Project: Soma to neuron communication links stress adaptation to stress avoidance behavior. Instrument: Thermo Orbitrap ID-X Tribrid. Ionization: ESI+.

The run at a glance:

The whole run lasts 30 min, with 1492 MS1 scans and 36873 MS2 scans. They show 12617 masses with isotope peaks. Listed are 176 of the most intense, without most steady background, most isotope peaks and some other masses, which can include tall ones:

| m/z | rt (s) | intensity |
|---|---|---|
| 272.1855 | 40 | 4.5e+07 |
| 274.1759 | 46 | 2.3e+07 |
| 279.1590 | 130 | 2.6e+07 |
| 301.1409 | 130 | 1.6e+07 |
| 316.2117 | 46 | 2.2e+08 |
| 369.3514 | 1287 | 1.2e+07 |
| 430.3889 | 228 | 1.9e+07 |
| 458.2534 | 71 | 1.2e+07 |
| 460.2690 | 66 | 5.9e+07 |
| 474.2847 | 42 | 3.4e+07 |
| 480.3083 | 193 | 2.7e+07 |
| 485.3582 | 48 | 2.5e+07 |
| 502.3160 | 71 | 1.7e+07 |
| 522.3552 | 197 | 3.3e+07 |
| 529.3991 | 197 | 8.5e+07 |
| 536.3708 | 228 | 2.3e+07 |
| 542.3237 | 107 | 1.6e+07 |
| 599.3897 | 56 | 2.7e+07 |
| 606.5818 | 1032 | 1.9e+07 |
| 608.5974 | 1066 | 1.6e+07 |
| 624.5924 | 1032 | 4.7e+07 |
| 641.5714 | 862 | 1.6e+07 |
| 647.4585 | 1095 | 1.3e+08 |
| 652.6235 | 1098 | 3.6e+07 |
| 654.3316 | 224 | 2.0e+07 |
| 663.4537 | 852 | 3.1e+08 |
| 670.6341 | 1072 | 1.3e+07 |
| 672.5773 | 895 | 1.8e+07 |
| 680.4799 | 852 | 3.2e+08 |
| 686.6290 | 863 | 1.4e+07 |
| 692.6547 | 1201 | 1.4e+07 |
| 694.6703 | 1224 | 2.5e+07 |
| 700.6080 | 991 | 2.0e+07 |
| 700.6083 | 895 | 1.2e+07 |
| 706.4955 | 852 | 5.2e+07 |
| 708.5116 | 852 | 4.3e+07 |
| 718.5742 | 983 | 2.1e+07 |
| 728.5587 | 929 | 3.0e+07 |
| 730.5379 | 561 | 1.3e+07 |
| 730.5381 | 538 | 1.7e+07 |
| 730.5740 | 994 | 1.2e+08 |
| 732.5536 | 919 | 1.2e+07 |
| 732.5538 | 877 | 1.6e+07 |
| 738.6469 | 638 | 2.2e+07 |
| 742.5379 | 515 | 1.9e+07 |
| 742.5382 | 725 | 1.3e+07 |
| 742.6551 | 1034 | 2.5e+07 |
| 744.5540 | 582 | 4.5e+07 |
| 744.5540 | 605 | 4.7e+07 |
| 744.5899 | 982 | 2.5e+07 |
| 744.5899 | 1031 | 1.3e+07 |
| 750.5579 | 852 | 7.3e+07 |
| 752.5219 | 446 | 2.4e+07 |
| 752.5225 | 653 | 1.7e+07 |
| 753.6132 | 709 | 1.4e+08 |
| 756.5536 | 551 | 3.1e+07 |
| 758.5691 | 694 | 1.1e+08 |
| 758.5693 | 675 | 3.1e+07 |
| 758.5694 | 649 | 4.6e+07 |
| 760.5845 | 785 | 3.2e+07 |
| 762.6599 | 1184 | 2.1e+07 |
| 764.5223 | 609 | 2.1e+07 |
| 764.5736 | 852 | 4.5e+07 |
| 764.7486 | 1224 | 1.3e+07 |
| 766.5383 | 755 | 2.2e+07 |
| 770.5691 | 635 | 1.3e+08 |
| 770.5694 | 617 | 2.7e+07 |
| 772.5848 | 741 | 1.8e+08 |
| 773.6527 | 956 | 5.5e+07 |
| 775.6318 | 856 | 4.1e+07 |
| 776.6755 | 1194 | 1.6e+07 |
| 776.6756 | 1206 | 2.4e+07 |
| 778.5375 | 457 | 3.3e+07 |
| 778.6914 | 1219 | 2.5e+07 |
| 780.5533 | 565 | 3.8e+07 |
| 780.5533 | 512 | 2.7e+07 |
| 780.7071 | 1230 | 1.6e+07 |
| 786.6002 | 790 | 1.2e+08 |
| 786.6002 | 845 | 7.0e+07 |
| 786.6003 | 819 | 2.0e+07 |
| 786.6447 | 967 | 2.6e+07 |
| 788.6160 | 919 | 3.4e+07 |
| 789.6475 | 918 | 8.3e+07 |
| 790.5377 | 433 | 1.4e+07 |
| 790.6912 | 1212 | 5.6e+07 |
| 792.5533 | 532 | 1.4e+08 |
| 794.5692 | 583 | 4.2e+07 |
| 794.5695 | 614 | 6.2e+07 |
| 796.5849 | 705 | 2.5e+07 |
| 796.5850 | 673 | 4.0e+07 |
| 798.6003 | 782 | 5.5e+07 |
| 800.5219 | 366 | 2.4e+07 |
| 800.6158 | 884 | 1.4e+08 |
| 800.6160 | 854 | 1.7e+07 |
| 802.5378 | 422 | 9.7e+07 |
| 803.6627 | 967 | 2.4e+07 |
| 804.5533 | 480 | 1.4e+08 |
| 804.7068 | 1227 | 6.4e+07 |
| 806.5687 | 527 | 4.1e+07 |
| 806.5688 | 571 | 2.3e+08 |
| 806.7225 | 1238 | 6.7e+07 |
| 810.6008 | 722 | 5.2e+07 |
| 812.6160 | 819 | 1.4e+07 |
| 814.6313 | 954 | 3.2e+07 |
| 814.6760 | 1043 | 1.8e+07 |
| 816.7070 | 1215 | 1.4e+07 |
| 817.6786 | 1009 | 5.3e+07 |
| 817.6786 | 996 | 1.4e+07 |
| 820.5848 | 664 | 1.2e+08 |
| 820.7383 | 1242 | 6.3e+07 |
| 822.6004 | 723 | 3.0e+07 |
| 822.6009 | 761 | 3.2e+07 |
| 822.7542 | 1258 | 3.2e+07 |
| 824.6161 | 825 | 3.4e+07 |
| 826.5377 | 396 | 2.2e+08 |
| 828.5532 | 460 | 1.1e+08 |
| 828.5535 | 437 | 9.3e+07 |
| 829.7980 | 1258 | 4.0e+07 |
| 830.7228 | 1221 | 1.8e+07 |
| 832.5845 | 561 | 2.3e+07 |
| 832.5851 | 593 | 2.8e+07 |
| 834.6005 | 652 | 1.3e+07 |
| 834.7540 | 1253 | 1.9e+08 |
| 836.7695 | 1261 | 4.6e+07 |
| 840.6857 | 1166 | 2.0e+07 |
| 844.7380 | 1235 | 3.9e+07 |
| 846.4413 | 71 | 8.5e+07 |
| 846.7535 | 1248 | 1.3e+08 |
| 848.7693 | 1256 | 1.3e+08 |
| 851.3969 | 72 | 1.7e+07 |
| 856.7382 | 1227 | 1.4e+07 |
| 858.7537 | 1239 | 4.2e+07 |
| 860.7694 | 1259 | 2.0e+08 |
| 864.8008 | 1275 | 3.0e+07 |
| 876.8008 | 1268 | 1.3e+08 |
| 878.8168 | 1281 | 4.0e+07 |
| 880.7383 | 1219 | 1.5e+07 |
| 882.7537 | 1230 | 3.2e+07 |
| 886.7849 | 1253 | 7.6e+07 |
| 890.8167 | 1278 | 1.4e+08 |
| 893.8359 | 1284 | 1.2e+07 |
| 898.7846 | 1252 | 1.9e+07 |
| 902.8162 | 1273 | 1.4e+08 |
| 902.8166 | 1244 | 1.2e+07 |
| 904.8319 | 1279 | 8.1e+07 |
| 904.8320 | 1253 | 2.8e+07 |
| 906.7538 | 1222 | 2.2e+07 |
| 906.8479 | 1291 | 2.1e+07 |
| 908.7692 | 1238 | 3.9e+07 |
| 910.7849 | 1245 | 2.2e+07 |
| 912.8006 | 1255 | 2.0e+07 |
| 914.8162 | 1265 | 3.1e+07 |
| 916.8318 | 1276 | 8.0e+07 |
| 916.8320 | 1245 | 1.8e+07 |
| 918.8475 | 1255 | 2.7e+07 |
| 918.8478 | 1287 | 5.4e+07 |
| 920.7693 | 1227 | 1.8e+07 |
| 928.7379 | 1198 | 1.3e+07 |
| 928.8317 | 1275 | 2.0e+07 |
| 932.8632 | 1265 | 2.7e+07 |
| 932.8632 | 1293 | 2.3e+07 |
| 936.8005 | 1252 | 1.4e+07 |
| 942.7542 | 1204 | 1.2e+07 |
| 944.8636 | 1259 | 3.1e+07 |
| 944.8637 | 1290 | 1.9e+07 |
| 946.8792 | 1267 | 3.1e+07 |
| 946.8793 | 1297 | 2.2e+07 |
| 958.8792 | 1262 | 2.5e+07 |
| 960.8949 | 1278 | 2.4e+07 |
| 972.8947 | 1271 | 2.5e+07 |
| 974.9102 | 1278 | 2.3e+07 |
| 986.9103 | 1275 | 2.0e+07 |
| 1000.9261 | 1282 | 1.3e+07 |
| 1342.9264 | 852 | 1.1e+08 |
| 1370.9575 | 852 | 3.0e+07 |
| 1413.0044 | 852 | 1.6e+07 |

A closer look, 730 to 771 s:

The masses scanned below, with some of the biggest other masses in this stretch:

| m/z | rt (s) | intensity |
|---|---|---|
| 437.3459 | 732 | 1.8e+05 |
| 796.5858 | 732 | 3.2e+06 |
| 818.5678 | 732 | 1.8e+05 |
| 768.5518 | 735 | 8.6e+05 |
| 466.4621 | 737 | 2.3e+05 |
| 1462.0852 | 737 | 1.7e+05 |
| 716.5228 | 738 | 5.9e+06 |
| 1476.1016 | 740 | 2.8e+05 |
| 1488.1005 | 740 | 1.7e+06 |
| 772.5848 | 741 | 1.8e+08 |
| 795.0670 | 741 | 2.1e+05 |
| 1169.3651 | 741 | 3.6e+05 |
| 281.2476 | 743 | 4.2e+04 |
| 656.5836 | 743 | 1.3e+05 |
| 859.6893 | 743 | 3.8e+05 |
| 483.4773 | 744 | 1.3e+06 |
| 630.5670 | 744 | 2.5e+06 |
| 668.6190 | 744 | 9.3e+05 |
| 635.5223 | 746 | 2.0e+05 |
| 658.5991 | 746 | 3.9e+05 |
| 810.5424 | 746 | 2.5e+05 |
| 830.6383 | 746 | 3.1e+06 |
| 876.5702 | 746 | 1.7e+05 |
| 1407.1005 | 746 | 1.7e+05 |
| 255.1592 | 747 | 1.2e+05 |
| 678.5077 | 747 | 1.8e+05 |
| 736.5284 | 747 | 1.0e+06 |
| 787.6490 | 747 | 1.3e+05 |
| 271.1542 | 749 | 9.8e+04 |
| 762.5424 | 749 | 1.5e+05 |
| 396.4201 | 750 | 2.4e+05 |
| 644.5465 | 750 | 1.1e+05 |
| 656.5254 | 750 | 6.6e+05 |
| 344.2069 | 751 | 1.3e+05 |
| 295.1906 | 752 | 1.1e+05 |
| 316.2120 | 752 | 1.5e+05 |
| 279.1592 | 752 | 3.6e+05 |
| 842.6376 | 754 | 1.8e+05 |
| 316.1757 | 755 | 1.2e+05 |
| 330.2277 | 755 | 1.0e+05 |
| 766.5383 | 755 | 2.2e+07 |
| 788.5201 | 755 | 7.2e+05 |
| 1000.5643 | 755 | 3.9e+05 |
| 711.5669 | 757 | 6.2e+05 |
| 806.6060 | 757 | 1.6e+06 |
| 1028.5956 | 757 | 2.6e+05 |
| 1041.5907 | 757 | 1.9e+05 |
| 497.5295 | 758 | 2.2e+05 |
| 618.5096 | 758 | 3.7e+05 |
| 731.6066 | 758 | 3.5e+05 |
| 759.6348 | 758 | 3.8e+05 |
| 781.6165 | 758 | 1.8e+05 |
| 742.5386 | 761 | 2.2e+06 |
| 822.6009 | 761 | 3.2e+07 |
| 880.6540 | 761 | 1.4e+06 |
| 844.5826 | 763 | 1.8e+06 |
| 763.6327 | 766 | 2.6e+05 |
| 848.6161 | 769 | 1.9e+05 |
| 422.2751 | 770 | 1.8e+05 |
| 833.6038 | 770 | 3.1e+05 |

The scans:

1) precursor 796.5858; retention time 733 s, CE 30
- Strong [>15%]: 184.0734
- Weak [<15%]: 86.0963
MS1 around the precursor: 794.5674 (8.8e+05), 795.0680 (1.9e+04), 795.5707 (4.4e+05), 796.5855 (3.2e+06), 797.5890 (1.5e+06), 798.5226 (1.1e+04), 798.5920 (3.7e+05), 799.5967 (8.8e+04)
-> Ion formula C45H83NO8P+; adduct and structure open. Class: Glycerophospholipids.
Peak formulas, by exact mass: m/z 184.0734 C5H15NO4P+

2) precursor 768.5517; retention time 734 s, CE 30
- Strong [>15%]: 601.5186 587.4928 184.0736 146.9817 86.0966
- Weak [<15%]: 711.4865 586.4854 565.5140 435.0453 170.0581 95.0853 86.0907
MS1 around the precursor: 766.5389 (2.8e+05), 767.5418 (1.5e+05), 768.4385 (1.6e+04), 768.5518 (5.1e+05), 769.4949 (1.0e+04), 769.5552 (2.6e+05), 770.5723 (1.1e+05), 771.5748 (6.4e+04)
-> Ion formula C41H80NNaO8P+; adduct and structure open. Class: Glycerophospholipids. This ion alone may not settle the call.
Peak formulas, by exact mass: m/z 86.0966 C5H12N+ | m/z 95.0853 C7H11+ | m/z 146.9817 C2H5NaO4P+ | m/z 565.5140 C34H70NaO4+ | m/z 601.5186 C39H69O4+

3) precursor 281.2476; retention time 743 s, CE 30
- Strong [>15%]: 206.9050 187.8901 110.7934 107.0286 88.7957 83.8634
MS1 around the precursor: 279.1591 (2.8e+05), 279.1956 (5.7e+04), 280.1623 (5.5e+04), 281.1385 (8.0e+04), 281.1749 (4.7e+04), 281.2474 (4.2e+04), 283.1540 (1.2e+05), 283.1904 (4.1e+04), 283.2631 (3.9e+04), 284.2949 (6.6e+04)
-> Tentative composition C18H33O2+. Much of the strong signal is not assigned to this ion. The spectrum may be mixed.

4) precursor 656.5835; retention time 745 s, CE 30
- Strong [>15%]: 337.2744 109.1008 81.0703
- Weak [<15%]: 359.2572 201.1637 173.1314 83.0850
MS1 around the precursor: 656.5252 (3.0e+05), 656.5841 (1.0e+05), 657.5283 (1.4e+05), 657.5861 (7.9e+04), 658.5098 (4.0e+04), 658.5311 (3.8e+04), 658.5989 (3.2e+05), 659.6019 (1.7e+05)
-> Fragments with one fitting formula: 109.1008 C8H13+, 83.0850 C6H11+. The spectrum may be mixed.

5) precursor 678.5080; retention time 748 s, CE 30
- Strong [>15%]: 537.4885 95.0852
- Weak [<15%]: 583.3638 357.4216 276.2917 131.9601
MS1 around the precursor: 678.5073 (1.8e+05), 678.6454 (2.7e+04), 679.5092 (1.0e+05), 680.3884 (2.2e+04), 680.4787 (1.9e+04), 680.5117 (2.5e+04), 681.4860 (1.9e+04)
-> Ion formula C41H69NNaO5+; adduct and structure open. This ion alone may not settle the call.
Peak formulas, by exact mass: m/z 95.0852 C7H11+

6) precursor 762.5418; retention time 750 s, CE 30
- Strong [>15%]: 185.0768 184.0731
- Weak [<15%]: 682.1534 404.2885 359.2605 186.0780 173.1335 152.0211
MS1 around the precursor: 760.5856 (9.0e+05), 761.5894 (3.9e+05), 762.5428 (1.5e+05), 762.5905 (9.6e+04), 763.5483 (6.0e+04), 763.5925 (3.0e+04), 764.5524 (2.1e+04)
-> [M+H]+ of PC O-36:7, C44H76NO7P (rule-based lipid annotation).
Peak formulas, by exact mass: m/z 184.0731 C5H15NO4P+ | m/z 359.2605 C26H33N+•

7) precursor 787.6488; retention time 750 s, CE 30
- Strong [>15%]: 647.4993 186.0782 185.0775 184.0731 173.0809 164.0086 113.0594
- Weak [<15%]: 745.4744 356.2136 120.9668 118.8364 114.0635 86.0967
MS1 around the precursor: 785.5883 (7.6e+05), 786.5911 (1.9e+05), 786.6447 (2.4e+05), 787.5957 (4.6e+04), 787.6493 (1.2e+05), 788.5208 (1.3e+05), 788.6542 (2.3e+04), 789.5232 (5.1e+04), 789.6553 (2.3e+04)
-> Fragments with one fitting formula: 173.0809 C8H13O4+, 113.0594 C6H9O2+, 86.0967 C5H12N+.

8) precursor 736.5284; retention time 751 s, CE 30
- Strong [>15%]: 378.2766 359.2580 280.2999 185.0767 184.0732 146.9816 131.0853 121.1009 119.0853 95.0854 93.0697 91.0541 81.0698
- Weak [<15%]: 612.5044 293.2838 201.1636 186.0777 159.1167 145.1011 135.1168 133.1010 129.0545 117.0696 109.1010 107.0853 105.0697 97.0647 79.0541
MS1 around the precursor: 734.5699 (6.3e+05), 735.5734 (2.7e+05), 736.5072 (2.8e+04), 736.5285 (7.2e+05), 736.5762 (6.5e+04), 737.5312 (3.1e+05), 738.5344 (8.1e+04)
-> Ion formula C42H75NO7P+; adduct and structure open. Class: Glycerophospholipids.
Peak formulas, by exact mass: m/z 79.0541 C6H7+ | m/z 81.0698 C6H9+ | m/z 91.0541 C7H7+ | m/z 93.0697 C7H9+ | m/z 95.0854 C7H11+ | m/z 97.0647 C6H9O+ | m/z 105.0697 C8H9+ | m/z 107.0853 C8H11+ | m/z 109.1010 C8H13+ | m/z 117.0696 C9H9+ | m/z 119.0853 C9H11+ | m/z 121.1009 C9H13+ | m/z 129.0545 C6H9O3+ | m/z 131.0853 C10H11+ | m/z 133.1010 C10H13+ | m/z 135.1168 C10H15+ | m/z 145.1011 C11H13+ | m/z 159.1167 C12H15+ | m/z 184.0732 C5H15NO4P+ | m/z 201.1636 C15H21+ | m/z 280.2999 C19H38N+ | m/z 293.2838 C20H37O+ | m/z 359.2580 C23H35O3+ | m/z 378.2766 C19H41NO4P+

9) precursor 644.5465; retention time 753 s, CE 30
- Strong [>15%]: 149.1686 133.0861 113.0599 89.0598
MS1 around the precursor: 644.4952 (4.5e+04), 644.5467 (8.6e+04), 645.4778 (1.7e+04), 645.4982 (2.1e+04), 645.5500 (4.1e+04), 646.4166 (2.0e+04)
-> C37H74NO7+; most likely C37H70O7 as [M+NH4]+. No structure assigned. A better scan would help confirm this.
Peak formulas, by exact mass: m/z 113.0599 C6H9O2+

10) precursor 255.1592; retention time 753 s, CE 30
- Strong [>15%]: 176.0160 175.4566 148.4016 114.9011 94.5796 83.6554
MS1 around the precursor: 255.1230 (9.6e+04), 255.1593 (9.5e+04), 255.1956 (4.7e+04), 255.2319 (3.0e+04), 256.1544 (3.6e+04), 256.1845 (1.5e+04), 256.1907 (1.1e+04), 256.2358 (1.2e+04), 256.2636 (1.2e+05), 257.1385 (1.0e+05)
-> Tentative composition C14H23O4+. A better scan would help confirm this. Much of the strong signal is not assigned to this ion. The spectrum may be mixed.

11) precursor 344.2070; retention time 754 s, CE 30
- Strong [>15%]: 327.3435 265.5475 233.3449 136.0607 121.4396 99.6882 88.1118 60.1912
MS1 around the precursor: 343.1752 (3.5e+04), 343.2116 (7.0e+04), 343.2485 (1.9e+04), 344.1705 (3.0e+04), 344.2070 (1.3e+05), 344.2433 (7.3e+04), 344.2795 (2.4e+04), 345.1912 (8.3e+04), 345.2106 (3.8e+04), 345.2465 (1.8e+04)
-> Tentative composition C17H30NO6+. This ion alone may not settle the call. Much of the strong signal is not assigned to this ion. The spectrum may be mixed.

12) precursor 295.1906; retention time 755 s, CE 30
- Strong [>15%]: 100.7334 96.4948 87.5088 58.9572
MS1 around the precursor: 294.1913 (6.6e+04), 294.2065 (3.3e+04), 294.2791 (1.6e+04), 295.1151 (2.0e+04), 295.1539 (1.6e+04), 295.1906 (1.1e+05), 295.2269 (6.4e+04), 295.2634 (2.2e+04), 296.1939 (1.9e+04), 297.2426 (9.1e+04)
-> Tentative composition C17H27O4+. A better scan would help confirm this. Much of the strong signal is not assigned to this ion. The spectrum may be mixed.

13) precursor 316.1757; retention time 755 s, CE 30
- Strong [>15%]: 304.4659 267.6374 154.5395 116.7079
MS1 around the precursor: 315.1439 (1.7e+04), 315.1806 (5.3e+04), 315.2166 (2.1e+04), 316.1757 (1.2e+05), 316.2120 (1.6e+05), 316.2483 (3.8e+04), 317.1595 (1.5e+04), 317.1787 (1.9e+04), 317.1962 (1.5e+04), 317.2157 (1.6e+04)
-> Tentative composition C15H26NO6+. A better scan would help confirm this. Much of the strong signal is not assigned to this ion. The spectrum may be mixed.

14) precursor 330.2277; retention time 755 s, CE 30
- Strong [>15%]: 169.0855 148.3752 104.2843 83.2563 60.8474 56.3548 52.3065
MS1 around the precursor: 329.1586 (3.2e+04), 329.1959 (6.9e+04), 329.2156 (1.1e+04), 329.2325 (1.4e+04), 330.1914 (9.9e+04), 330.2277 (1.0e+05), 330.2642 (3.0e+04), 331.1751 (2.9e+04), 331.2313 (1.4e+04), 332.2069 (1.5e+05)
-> Tentative composition C17H32NO5+. A better scan would help confirm this. Much of the strong signal is not assigned to this ion. The spectrum may be mixed.

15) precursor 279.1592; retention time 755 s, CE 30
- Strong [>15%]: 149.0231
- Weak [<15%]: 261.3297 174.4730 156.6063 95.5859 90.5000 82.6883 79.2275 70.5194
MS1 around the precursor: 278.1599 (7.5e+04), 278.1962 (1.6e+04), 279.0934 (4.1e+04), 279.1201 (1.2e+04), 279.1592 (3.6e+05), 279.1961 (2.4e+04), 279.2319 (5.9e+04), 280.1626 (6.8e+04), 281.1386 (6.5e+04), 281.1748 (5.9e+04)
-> C16H23O4+; most likely C16H22O4 as [M+H]+. No structure assigned. Class: Benzene and substituted derivatives. A better scan would help confirm this.
Peak formulas, by exact mass: m/z 149.0231 C8H5O3+
Ranked candidates for C16H22O4 [M+H]+: Dibutyl phthalate, CCCCOC(=O)c1ccccc1C(=O)OCCCC 0.23 | Diisobutyl phthalate, CC(C)COC(=O)c1ccccc1C(=O)OCC(C)C 0.03 | Octyl hydrogen phthalate, CCCCCCCCOC(=O)c1ccccc1C(=O)O 0.03 | none of these 0.71

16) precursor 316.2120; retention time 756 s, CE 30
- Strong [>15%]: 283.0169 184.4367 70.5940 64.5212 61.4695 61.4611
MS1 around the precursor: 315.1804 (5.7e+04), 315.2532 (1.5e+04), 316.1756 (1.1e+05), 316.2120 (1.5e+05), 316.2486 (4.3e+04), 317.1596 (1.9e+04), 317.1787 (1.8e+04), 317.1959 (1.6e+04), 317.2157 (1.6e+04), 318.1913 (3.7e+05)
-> Tentative composition C16H30NO5+. A better scan would help confirm this. Much of the strong signal is not assigned to this ion. The spectrum may be mixed.

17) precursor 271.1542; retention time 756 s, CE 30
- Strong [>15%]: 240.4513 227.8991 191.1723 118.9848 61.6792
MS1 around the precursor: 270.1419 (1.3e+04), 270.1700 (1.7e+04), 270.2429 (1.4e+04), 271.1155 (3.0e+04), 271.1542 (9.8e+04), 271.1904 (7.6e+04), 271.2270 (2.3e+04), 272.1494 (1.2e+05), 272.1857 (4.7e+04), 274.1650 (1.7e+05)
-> Tentative composition C14H23O5+. This ion alone may not settle the call. Much of the strong signal is not assigned to this ion. The spectrum may be mixed.

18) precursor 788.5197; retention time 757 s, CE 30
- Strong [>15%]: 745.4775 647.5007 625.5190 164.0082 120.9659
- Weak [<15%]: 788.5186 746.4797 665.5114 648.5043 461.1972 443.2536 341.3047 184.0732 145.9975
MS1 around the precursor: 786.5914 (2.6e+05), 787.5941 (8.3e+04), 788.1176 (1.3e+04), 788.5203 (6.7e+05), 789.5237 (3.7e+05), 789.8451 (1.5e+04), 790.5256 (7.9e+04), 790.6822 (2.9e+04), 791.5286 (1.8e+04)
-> Tentative composition C43H76NNaO8P+. Class: Glycerophospholipids.
Peak formulas, by exact mass: m/z 164.0082 C2H8NNaO4P+ | m/z 341.3047 C21H41O3+ | m/z 625.5190 C41H69O4+ | m/z 745.4775 C41H71NaO8P+ (loss of C2H5N) | m/z 788.5186 C43H76NNaO8P+ (precursor)

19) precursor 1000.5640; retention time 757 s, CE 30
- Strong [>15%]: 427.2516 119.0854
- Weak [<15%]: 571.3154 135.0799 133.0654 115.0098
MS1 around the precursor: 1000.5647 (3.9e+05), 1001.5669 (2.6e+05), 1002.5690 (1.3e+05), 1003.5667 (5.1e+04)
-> Fragments with one fitting formula: 135.0799 C9H11O+, 119.0854 C9H11+.

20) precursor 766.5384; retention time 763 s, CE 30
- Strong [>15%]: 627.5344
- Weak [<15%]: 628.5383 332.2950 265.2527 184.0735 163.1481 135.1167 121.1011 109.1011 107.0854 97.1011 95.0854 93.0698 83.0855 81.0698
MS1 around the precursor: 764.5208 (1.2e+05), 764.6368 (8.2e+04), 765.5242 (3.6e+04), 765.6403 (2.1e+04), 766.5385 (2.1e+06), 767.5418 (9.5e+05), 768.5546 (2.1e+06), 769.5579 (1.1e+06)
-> Ion formula C43H77NO8P+; adduct and structure open. Class: Glycerophospholipids.
Peak formulas, by exact mass: m/z 81.0698 C6H9+ | m/z 83.0855 C6H11+ | m/z 93.0698 C7H9+ | m/z 95.0854 C7H11+ | m/z 97.1011 C7H13+ | m/z 107.0854 C8H11+ | m/z 109.1011 C8H13+ | m/z 121.1011 C9H13+ | m/z 135.1167 C10H15+ | m/z 163.1481 C12H19+ | m/z 265.2527 C18H33O+ | m/z 627.5344 C41H71O4+

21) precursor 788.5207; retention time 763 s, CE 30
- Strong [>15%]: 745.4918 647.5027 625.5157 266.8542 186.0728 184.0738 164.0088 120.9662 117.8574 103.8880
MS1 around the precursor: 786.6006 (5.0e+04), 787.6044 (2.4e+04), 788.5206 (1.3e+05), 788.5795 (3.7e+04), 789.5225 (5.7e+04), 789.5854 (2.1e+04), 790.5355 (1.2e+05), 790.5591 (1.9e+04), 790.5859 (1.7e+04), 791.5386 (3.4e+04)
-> Ion formula C43H76NNaO8P+; adduct and structure open. Class: Glycerophospholipids. This ion alone may not settle the call.
Peak formulas, by exact mass: m/z 164.0088 C2H8NNaO4P+ | m/z 186.0728 C6H13NNaO4+ | m/z 647.5027 C39H70NO4P+•

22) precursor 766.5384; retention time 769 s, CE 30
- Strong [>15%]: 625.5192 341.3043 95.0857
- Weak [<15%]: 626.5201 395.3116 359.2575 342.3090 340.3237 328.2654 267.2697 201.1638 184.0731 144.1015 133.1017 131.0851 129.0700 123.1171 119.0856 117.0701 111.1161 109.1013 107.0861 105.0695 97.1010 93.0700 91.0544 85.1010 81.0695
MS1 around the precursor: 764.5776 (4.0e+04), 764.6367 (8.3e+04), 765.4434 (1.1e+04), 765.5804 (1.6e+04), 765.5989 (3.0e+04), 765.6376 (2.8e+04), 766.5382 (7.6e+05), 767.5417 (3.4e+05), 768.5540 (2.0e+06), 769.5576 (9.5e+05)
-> Ion formula C43H77NO8P+; adduct and structure open. Class: Glycerophospholipids.
Peak formulas, by exact mass: m/z 81.0695 C6H9+ | m/z 85.1010 C6H13+ | m/z 91.0544 C7H7+ | m/z 93.0700 C7H9+ | m/z 95.0857 C7H11+ | m/z 97.1010 C7H13+ | m/z 105.0695 C8H9+ | m/z 107.0861 C8H11+ | m/z 109.1013 C8H13+ | m/z 119.0856 C9H11+ | m/z 123.1171 C9H15+ | m/z 131.0851 C10H11+ | m/z 133.1017 C10H13+ | m/z 144.1015 C7H14NO2+ | m/z 184.0731 C5H15NO4P+ | m/z 201.1638 C15H21+ | m/z 341.3043 C21H41O3+ | m/z 359.2575 C23H35O3+ | m/z 625.5192 C41H69O4+

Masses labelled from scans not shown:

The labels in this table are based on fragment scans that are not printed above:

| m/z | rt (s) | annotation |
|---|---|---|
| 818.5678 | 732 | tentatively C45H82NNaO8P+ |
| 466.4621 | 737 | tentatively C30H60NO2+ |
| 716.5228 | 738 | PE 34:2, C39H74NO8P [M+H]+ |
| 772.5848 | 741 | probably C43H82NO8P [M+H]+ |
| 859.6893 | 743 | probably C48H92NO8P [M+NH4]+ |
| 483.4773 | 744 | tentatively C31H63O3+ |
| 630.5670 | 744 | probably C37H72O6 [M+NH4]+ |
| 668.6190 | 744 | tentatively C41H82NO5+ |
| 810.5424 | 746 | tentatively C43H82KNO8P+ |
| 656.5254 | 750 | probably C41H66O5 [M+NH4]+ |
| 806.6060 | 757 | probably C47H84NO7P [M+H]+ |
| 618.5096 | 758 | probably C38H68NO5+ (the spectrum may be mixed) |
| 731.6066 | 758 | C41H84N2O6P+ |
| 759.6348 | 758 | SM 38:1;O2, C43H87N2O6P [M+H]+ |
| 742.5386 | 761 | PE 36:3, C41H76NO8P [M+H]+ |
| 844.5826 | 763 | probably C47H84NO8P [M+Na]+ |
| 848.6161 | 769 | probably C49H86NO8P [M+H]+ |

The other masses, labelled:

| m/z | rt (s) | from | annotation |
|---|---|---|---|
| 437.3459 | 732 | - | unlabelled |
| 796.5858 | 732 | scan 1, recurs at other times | C45H83NO8P+ (perhaps background, or a peak's tail) |
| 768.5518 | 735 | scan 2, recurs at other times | probably C41H80NNaO8P+ (perhaps background, or a peak's tail) |
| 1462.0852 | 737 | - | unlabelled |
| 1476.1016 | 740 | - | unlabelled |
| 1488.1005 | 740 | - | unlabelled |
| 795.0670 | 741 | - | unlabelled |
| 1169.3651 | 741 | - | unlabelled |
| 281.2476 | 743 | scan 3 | tentatively C18H33O2+ (the spectrum may be mixed) |
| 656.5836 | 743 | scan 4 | unlabelled |
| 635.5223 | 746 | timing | probably [M+Na]+ of the molecule that gives 630.5670 (C37H72O6) |
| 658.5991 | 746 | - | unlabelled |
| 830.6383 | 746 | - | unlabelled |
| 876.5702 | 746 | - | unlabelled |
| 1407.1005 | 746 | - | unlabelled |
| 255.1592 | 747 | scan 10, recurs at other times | tentatively C14H23O4+ (the spectrum may be mixed) (perhaps background, or a peak's tail) |
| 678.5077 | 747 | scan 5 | probably C41H69NNaO5+ |
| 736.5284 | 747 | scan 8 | C42H75NO7P+ |
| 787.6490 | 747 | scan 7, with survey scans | probably an isotope peak of 786.6445 |
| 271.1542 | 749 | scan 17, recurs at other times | tentatively C14H23O5+ (the spectrum may be mixed) (perhaps background, or a peak's tail) |
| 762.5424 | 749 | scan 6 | PC O-36:7, C44H76NO7P [M+H]+ |
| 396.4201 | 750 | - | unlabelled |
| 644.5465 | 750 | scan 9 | probably C37H70O7 [M+NH4]+ |
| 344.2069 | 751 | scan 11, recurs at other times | tentatively C17H30NO6+ (the spectrum may be mixed) (perhaps background, or a peak's tail) |
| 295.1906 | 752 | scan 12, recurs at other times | tentatively C17H27O4+ (the spectrum may be mixed) (perhaps background, or a peak's tail) |
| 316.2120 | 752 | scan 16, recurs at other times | tentatively C16H30NO5+ (the spectrum may be mixed) (perhaps background, or a peak's tail) |
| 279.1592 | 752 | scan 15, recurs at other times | probably C16H22O4 [M+H]+ (perhaps background, or a peak's tail) |
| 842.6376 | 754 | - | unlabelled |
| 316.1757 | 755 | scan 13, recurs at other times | tentatively C15H26NO6+ (the spectrum may be mixed) (perhaps background, or a peak's tail) |
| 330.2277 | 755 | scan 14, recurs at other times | tentatively C17H32NO5+ (the spectrum may be mixed) (perhaps background, or a peak's tail) |
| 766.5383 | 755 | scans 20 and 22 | C43H77NO8P+ |
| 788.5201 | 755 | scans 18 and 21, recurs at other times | tentatively C43H76NNaO8P+ (perhaps background, or a peak's tail) |
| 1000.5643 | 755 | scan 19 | unlabelled |
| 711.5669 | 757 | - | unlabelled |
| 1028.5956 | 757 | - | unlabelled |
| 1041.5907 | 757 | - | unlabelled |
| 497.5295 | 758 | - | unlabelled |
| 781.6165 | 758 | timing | probably [M+Na]+ of the molecule that gives 759.6348 (SM 38:1;O2) |
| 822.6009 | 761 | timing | probably [M+H]+ of the molecule that gives 844.5826 (C47H84NO8P) |
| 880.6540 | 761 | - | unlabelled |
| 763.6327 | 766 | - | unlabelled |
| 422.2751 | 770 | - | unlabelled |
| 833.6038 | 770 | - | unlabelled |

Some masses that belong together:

- At 744 s, 2 masses probably come from one molecule, C37H72O6: 630.5670 [M+NH4]+ and 635.5223 [M+Na]+.
- At 758 s, 2 masses probably come from one molecule, SM 38:1;O2 (C43H87N2O6P): 759.6348 [M+H]+ and 781.6165 [M+Na]+.
- At 763 s, 2 masses probably come from one molecule, C47H84NO8P: 844.5826 [M+Na]+ and 822.6009 [M+H]+.